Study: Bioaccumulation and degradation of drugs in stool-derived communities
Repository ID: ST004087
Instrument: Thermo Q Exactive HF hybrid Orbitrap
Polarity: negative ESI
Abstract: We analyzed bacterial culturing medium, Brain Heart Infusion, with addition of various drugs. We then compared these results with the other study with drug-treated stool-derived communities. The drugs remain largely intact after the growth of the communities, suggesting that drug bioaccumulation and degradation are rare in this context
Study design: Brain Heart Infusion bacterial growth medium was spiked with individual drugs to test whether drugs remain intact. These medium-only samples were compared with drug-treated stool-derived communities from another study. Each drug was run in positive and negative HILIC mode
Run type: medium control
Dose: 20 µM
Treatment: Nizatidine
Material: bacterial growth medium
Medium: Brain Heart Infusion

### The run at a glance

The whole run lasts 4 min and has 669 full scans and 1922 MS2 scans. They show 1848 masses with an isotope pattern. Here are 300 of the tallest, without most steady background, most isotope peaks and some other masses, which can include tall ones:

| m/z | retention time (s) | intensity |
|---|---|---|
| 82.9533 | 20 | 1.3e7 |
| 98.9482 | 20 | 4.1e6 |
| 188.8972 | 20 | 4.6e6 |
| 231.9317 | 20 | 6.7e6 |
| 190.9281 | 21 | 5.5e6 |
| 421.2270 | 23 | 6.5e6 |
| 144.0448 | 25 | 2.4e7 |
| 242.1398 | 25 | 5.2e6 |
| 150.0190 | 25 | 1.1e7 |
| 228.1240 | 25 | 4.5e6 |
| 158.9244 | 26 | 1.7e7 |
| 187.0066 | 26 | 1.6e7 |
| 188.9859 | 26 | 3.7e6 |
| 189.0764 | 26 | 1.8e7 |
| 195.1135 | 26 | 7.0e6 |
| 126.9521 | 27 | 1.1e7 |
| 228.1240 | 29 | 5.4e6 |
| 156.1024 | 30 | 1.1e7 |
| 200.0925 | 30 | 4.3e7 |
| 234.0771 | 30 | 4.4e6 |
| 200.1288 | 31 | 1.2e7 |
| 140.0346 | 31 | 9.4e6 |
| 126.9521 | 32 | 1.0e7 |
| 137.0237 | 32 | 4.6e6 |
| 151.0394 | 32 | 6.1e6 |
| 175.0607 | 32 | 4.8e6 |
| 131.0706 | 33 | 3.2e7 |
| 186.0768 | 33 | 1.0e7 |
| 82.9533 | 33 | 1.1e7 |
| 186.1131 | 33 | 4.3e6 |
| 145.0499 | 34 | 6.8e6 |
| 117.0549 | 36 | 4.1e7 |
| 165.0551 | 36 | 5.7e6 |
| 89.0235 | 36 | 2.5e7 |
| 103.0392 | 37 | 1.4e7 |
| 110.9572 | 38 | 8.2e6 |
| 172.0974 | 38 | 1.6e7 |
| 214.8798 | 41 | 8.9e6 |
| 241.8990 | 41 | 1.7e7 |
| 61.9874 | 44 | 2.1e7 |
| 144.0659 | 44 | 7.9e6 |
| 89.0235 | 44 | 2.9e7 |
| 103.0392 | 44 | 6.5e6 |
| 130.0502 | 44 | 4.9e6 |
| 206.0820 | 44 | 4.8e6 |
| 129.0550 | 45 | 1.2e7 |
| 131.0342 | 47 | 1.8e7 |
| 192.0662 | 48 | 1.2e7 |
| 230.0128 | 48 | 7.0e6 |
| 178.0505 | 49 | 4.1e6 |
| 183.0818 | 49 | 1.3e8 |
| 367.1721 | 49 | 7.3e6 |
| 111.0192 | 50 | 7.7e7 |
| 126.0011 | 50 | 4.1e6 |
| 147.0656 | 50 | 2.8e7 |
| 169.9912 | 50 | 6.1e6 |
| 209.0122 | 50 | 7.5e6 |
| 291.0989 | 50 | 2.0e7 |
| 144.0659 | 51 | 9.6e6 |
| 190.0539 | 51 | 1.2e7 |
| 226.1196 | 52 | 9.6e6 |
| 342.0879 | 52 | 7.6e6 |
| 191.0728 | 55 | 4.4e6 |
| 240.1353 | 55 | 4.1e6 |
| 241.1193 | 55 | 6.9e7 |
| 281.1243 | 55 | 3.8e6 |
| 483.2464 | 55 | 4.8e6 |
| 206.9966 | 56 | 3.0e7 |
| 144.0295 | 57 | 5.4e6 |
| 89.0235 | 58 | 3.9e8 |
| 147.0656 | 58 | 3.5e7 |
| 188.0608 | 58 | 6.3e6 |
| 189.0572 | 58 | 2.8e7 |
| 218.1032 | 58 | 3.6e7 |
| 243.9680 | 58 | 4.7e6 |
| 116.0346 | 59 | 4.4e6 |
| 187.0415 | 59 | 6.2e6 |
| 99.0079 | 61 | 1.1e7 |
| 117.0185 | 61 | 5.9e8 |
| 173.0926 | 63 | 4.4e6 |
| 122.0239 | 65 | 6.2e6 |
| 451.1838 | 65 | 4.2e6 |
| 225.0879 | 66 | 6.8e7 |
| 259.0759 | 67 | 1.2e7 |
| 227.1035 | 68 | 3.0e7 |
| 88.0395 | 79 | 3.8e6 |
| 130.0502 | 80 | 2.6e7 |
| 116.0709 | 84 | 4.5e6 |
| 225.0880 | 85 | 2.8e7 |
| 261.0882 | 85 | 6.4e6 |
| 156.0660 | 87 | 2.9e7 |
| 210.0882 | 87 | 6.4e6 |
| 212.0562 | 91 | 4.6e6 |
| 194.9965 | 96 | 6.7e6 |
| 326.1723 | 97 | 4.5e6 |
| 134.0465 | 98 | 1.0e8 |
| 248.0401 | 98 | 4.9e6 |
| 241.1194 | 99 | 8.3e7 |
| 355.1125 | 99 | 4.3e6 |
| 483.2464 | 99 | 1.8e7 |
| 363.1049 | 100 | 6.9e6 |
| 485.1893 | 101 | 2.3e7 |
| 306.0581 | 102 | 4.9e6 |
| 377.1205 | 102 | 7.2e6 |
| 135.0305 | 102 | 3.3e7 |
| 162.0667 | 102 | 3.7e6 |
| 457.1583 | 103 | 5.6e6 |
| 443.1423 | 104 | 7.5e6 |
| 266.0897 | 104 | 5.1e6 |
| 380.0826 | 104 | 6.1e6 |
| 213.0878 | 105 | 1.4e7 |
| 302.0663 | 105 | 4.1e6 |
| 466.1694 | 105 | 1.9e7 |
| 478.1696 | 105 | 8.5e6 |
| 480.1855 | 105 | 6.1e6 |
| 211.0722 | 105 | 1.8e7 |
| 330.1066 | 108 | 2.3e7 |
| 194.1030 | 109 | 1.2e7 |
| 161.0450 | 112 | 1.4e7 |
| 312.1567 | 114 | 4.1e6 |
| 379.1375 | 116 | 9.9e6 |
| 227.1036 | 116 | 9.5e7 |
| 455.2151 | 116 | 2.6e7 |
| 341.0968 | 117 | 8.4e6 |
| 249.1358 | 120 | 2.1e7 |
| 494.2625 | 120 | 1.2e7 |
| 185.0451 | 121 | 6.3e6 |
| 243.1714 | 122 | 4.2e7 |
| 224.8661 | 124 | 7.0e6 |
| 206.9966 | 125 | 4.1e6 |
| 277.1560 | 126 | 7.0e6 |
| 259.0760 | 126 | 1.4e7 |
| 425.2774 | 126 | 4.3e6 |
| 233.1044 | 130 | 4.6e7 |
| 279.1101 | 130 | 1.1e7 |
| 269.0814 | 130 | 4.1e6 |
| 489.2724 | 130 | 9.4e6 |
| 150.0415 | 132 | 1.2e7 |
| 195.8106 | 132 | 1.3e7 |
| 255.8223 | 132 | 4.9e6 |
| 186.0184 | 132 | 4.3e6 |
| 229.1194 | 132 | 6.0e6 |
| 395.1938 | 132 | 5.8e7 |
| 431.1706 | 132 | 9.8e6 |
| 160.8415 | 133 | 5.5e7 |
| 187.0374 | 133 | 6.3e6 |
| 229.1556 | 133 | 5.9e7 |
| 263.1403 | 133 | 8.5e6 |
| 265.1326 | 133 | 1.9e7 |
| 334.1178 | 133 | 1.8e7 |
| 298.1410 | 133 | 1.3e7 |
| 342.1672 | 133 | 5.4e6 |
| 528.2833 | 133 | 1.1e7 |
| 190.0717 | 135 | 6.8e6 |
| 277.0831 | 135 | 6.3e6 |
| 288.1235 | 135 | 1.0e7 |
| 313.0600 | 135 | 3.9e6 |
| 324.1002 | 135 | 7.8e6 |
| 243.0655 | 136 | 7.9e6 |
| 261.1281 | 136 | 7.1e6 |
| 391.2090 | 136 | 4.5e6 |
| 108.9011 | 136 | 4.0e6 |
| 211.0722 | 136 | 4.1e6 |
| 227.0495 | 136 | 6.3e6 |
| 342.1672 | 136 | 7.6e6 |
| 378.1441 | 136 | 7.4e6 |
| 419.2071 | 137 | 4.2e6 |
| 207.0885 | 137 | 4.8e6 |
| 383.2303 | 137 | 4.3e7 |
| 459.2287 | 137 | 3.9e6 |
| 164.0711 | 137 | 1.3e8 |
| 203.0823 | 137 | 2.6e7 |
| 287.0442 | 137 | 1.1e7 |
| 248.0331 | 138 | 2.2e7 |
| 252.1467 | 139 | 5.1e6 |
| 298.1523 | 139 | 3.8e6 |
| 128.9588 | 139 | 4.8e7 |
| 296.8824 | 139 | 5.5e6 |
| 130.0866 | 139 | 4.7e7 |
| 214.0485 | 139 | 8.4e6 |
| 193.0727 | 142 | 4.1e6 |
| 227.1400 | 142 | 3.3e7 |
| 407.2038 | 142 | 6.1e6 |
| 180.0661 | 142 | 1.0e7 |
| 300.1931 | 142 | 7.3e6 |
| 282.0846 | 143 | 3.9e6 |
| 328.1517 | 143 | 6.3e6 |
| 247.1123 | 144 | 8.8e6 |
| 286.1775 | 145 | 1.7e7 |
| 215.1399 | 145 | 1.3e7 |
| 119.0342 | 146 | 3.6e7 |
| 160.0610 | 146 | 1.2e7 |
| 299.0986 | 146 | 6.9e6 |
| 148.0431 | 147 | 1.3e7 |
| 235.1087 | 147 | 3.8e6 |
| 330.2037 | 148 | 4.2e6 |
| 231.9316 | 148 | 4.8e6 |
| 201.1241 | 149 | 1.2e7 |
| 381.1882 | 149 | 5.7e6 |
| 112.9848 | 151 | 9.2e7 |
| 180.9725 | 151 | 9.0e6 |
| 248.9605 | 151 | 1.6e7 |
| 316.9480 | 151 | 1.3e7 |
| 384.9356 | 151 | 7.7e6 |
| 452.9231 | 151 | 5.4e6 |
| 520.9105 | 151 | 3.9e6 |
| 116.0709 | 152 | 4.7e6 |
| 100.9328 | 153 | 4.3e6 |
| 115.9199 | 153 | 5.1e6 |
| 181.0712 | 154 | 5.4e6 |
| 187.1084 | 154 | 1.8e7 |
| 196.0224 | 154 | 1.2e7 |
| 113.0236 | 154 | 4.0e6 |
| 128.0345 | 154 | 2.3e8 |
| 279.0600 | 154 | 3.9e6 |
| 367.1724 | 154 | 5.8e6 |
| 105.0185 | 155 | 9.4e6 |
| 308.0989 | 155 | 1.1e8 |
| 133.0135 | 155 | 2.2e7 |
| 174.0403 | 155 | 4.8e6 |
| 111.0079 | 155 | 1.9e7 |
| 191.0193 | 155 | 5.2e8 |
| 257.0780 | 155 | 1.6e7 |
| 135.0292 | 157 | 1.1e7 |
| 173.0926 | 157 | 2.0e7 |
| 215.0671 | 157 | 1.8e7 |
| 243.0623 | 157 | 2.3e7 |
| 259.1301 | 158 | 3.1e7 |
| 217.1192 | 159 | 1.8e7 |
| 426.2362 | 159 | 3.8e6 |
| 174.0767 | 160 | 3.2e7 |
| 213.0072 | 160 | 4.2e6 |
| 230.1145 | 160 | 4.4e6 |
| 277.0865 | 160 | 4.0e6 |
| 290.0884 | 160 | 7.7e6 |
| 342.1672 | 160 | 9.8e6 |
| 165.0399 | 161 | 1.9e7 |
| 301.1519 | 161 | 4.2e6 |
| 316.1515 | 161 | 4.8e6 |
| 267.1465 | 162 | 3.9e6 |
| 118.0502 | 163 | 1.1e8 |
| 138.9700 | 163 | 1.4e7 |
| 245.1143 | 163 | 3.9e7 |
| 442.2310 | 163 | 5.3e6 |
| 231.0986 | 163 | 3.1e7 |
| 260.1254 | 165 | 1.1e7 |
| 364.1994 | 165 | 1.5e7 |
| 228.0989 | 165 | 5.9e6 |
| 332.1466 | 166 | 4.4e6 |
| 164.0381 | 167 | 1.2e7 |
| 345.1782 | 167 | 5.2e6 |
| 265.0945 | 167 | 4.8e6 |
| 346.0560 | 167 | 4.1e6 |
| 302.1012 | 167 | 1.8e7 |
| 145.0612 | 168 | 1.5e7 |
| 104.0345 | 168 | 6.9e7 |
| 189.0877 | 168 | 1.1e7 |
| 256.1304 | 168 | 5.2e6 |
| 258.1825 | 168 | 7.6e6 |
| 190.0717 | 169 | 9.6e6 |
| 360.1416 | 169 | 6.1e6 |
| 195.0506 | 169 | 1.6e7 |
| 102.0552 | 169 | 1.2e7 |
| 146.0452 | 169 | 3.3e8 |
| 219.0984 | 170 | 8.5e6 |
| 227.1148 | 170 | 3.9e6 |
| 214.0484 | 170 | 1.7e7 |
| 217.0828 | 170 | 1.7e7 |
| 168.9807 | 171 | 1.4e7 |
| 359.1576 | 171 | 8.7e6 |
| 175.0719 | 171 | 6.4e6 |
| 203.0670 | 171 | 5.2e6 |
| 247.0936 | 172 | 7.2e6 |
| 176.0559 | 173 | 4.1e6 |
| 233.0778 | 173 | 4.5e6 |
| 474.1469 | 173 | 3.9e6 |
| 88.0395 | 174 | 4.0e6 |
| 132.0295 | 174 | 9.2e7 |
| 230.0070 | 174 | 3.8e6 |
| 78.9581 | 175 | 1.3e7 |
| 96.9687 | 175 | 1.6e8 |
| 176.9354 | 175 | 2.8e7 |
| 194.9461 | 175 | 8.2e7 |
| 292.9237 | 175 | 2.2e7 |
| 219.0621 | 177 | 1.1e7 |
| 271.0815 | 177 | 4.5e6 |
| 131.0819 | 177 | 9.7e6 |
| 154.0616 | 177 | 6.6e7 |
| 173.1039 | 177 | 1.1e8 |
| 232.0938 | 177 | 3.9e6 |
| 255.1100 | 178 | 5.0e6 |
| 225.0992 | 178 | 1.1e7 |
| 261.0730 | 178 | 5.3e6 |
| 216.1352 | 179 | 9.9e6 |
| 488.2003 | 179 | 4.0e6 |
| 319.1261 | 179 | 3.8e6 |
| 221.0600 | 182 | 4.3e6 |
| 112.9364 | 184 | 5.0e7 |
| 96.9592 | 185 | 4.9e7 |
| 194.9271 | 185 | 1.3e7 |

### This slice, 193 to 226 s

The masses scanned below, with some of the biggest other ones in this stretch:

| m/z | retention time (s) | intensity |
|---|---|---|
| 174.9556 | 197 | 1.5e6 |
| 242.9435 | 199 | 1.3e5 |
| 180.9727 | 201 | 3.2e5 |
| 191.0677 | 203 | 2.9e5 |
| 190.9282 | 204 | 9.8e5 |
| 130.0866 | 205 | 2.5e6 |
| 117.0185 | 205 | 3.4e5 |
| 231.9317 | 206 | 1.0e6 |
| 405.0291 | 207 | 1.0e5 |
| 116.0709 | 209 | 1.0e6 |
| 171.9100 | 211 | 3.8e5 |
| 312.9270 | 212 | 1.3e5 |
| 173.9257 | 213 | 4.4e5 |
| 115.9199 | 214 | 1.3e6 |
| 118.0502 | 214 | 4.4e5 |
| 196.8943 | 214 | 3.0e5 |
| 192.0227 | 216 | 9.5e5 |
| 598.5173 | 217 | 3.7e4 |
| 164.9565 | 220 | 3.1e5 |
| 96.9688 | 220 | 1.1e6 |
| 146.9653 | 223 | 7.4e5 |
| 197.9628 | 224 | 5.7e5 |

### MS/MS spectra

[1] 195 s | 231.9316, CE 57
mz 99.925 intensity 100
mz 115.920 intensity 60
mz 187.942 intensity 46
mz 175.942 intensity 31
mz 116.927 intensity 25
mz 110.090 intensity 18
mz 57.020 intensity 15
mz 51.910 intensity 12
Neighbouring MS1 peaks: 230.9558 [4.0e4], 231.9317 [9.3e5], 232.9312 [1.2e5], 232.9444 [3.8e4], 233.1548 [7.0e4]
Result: Likely inorganic or metal-containing ion. (p = 0.80)

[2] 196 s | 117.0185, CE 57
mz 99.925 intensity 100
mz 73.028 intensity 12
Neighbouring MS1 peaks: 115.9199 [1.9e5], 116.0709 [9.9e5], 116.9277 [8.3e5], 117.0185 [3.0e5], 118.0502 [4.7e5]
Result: The ion is C4H5O4-. The spectrum may be mixed.

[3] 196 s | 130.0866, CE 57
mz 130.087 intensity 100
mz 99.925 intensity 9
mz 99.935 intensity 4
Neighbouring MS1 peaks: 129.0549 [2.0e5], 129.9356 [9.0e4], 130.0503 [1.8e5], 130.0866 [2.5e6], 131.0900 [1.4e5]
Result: Best ion formula, uncertain: C6H12NO2-. A better scan would help confirm this.

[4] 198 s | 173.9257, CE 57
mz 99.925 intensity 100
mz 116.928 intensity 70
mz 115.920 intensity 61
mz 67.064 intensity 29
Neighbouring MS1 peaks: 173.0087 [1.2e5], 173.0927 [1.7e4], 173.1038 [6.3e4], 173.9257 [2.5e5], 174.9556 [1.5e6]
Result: Likely metal adduct ion. (p = 0.86)

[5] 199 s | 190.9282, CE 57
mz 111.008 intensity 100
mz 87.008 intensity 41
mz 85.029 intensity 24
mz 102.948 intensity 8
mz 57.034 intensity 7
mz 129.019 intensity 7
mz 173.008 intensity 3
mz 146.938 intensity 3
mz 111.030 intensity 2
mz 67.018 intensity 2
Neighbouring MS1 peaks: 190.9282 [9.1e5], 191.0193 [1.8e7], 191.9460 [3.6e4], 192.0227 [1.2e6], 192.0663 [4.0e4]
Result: Likely inorganic or metal-containing ion. A better scan would help confirm this. (p = 0.78) The spectrum may be mixed.

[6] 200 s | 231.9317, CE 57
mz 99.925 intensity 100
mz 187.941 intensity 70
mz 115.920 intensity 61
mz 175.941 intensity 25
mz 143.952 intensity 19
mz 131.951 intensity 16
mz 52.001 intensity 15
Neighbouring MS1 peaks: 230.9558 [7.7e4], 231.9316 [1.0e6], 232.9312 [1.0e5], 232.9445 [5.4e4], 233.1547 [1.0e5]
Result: Likely inorganic or metal-containing ion. (p = 0.80)

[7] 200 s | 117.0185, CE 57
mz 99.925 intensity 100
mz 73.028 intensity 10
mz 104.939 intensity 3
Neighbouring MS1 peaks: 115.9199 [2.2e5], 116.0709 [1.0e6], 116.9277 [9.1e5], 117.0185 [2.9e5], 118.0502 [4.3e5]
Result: Best ion formula, uncertain: C4H5O4-. The spectrum may be mixed.

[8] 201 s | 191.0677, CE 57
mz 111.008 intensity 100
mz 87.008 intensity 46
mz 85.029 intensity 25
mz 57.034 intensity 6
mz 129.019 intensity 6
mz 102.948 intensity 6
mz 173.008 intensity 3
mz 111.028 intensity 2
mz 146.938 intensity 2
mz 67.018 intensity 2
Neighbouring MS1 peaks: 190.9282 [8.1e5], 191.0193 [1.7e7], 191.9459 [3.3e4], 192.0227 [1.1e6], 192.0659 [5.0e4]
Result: Best ion formula, uncertain: C6H11N2O5-. (p = 0.80) The spectrum may be mixed.
Assigned peaks: 129.019: C5H5O4- loss of CH6N2O; 111.008: C5H3O3-; 87.008: C3H3O3-; 85.029: C4H5O2-; 57.034: C3H5O-

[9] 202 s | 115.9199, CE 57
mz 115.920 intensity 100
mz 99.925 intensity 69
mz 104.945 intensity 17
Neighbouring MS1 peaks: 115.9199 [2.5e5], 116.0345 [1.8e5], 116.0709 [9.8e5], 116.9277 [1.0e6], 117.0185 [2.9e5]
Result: Likely inorganic or metal-containing ion. A better scan would help confirm this. (p = 0.78) The spectrum may be mixed.

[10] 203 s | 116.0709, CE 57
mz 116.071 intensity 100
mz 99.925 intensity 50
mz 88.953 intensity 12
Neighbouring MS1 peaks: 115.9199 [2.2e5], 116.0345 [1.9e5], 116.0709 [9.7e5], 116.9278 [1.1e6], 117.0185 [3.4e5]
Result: The ion is C5H10NO2-. A better scan would help confirm this.

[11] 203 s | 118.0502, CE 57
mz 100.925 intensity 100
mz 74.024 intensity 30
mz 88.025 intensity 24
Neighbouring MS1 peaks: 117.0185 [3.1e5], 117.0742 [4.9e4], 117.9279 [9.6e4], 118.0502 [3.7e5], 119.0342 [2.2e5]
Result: Best ion formula, uncertain: C4H8NO3-.

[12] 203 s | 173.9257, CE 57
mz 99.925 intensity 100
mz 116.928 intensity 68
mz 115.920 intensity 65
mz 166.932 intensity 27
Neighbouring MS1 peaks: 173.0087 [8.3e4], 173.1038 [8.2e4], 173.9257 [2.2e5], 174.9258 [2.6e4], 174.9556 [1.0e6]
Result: Likely metal adduct ion. (p = 0.86)

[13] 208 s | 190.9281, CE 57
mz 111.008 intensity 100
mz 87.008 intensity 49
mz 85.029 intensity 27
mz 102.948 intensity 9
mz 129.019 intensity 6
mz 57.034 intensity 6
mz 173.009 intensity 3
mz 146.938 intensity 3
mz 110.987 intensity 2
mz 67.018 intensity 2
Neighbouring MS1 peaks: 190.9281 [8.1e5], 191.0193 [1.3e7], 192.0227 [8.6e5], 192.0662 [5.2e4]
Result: Likely inorganic or metal-containing ion. A better scan would help confirm this. (p = 0.78) The spectrum may be mixed.

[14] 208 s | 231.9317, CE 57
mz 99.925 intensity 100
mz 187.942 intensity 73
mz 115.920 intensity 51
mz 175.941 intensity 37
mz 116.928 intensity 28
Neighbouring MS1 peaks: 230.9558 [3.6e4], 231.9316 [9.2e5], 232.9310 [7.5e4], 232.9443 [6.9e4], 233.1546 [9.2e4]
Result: Likely inorganic or metal-containing ion. (p = 0.80)

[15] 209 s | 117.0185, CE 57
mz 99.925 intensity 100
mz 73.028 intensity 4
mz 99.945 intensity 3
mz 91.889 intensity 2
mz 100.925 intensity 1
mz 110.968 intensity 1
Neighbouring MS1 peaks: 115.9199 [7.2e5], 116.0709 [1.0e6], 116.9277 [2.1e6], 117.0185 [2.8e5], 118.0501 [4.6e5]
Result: The ion is C4H5O4-. The spectrum may be mixed.

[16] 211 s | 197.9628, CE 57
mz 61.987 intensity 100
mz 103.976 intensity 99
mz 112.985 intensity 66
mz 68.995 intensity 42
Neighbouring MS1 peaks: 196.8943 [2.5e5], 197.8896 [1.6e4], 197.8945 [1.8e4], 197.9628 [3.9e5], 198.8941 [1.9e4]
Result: Likely salt cluster ion: C2NO5F3Na-. (p = 0.97)

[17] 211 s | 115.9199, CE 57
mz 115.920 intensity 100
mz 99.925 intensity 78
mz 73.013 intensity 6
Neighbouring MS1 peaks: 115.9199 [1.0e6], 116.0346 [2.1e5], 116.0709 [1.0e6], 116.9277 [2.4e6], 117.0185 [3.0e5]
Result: Likely inorganic or metal-containing ion. A better scan would help confirm this. (p = 0.78) The spectrum may be mixed.

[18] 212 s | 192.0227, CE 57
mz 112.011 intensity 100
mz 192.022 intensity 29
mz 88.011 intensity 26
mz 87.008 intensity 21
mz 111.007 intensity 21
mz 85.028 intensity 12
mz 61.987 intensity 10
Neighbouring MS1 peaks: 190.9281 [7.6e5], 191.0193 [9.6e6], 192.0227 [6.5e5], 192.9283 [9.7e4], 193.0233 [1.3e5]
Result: The ion is C6H7O7-. What was isolated is the M+1 isotope of that ion.

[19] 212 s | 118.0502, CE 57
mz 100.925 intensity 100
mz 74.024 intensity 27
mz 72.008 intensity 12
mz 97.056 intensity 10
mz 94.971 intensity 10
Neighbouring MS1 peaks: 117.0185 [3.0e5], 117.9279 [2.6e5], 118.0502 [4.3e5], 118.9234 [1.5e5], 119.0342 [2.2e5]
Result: The ion is C4H8NO3-.

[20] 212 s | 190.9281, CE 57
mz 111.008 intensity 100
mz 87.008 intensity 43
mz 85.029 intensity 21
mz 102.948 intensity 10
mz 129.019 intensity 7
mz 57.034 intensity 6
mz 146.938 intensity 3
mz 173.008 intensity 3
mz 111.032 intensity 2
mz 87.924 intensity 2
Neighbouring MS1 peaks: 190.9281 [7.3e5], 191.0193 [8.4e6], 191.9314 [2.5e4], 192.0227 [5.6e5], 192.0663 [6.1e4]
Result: Likely inorganic or metal-containing ion. A better scan would help confirm this. (p = 0.78) The spectrum may be mixed.

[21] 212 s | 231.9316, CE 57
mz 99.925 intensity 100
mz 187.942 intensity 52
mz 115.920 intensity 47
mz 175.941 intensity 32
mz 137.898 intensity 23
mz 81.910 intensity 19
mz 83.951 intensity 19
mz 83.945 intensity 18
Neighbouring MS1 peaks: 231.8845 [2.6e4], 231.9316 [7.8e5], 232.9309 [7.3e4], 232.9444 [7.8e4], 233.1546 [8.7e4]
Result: Likely inorganic or metal-containing ion. (p = 0.80)

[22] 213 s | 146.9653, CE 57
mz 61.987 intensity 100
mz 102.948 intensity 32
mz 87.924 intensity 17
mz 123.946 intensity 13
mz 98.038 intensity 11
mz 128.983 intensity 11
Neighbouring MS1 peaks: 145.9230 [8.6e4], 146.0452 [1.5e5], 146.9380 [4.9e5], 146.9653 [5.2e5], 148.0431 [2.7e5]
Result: Likely inorganic or metal-containing ion. A better scan would help confirm this. (p = 0.77) The spectrum may be mixed.

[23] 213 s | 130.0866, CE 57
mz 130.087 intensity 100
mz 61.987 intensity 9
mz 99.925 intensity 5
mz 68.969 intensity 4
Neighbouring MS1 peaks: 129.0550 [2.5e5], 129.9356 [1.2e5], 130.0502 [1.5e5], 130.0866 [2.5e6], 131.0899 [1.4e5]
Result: Best ion formula, uncertain: C6H12NO2-.

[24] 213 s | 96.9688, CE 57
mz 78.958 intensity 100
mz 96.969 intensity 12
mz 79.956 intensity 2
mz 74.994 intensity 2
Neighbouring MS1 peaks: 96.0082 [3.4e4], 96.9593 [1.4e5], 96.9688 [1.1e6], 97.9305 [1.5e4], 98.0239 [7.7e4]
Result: Best ion formula, uncertain: CH2ClO3-. A better scan would help confirm this. (p = 0.79).
Assigned peaks: 96.969: precursor; 78.958: CClO2- loss of H2O

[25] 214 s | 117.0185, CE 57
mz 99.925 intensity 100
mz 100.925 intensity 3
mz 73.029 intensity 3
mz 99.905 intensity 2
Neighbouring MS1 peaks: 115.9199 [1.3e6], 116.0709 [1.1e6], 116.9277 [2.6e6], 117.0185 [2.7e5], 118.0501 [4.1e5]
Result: The ion is C4H5O4-. The spectrum may be mixed.

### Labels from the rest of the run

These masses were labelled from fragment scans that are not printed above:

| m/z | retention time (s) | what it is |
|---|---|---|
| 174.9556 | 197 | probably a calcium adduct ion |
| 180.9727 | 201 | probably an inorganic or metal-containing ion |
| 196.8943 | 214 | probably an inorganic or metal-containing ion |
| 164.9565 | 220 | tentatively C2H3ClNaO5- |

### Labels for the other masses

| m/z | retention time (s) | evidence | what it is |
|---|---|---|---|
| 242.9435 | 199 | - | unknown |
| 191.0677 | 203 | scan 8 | tentatively C6H11N2O5- (the spectrum may be mixed) |
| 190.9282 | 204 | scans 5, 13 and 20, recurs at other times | probably an inorganic or metal-containing ion (perhaps background, or a peak's tail) |
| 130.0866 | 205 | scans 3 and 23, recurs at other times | tentatively C6H12NO2- (perhaps background, or a peak's tail) |
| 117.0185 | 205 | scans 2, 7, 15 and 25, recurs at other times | probably C4H5O4- (the spectrum may be mixed) (perhaps background, or a peak's tail) |
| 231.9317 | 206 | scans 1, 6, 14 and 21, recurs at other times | probably an inorganic or metal-containing ion (perhaps background, or a peak's tail) |
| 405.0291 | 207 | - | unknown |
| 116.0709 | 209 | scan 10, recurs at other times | probably C5H10NO2- (perhaps background, or a peak's tail) |
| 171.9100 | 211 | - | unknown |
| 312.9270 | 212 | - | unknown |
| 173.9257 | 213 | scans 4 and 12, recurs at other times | probably a metal adduct ion (perhaps background, or a peak's tail) |
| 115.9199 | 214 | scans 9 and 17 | probably an inorganic or metal-containing ion |
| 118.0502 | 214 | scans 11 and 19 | tentatively C4H8NO3- |
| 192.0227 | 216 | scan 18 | perhaps an isotope peak of C6H7O7- |
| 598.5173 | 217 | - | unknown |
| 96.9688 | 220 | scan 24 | tentatively CH2ClO3- |
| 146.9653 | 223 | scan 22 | probably an inorganic or metal-containing ion |
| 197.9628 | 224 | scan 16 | probably a salt cluster ion |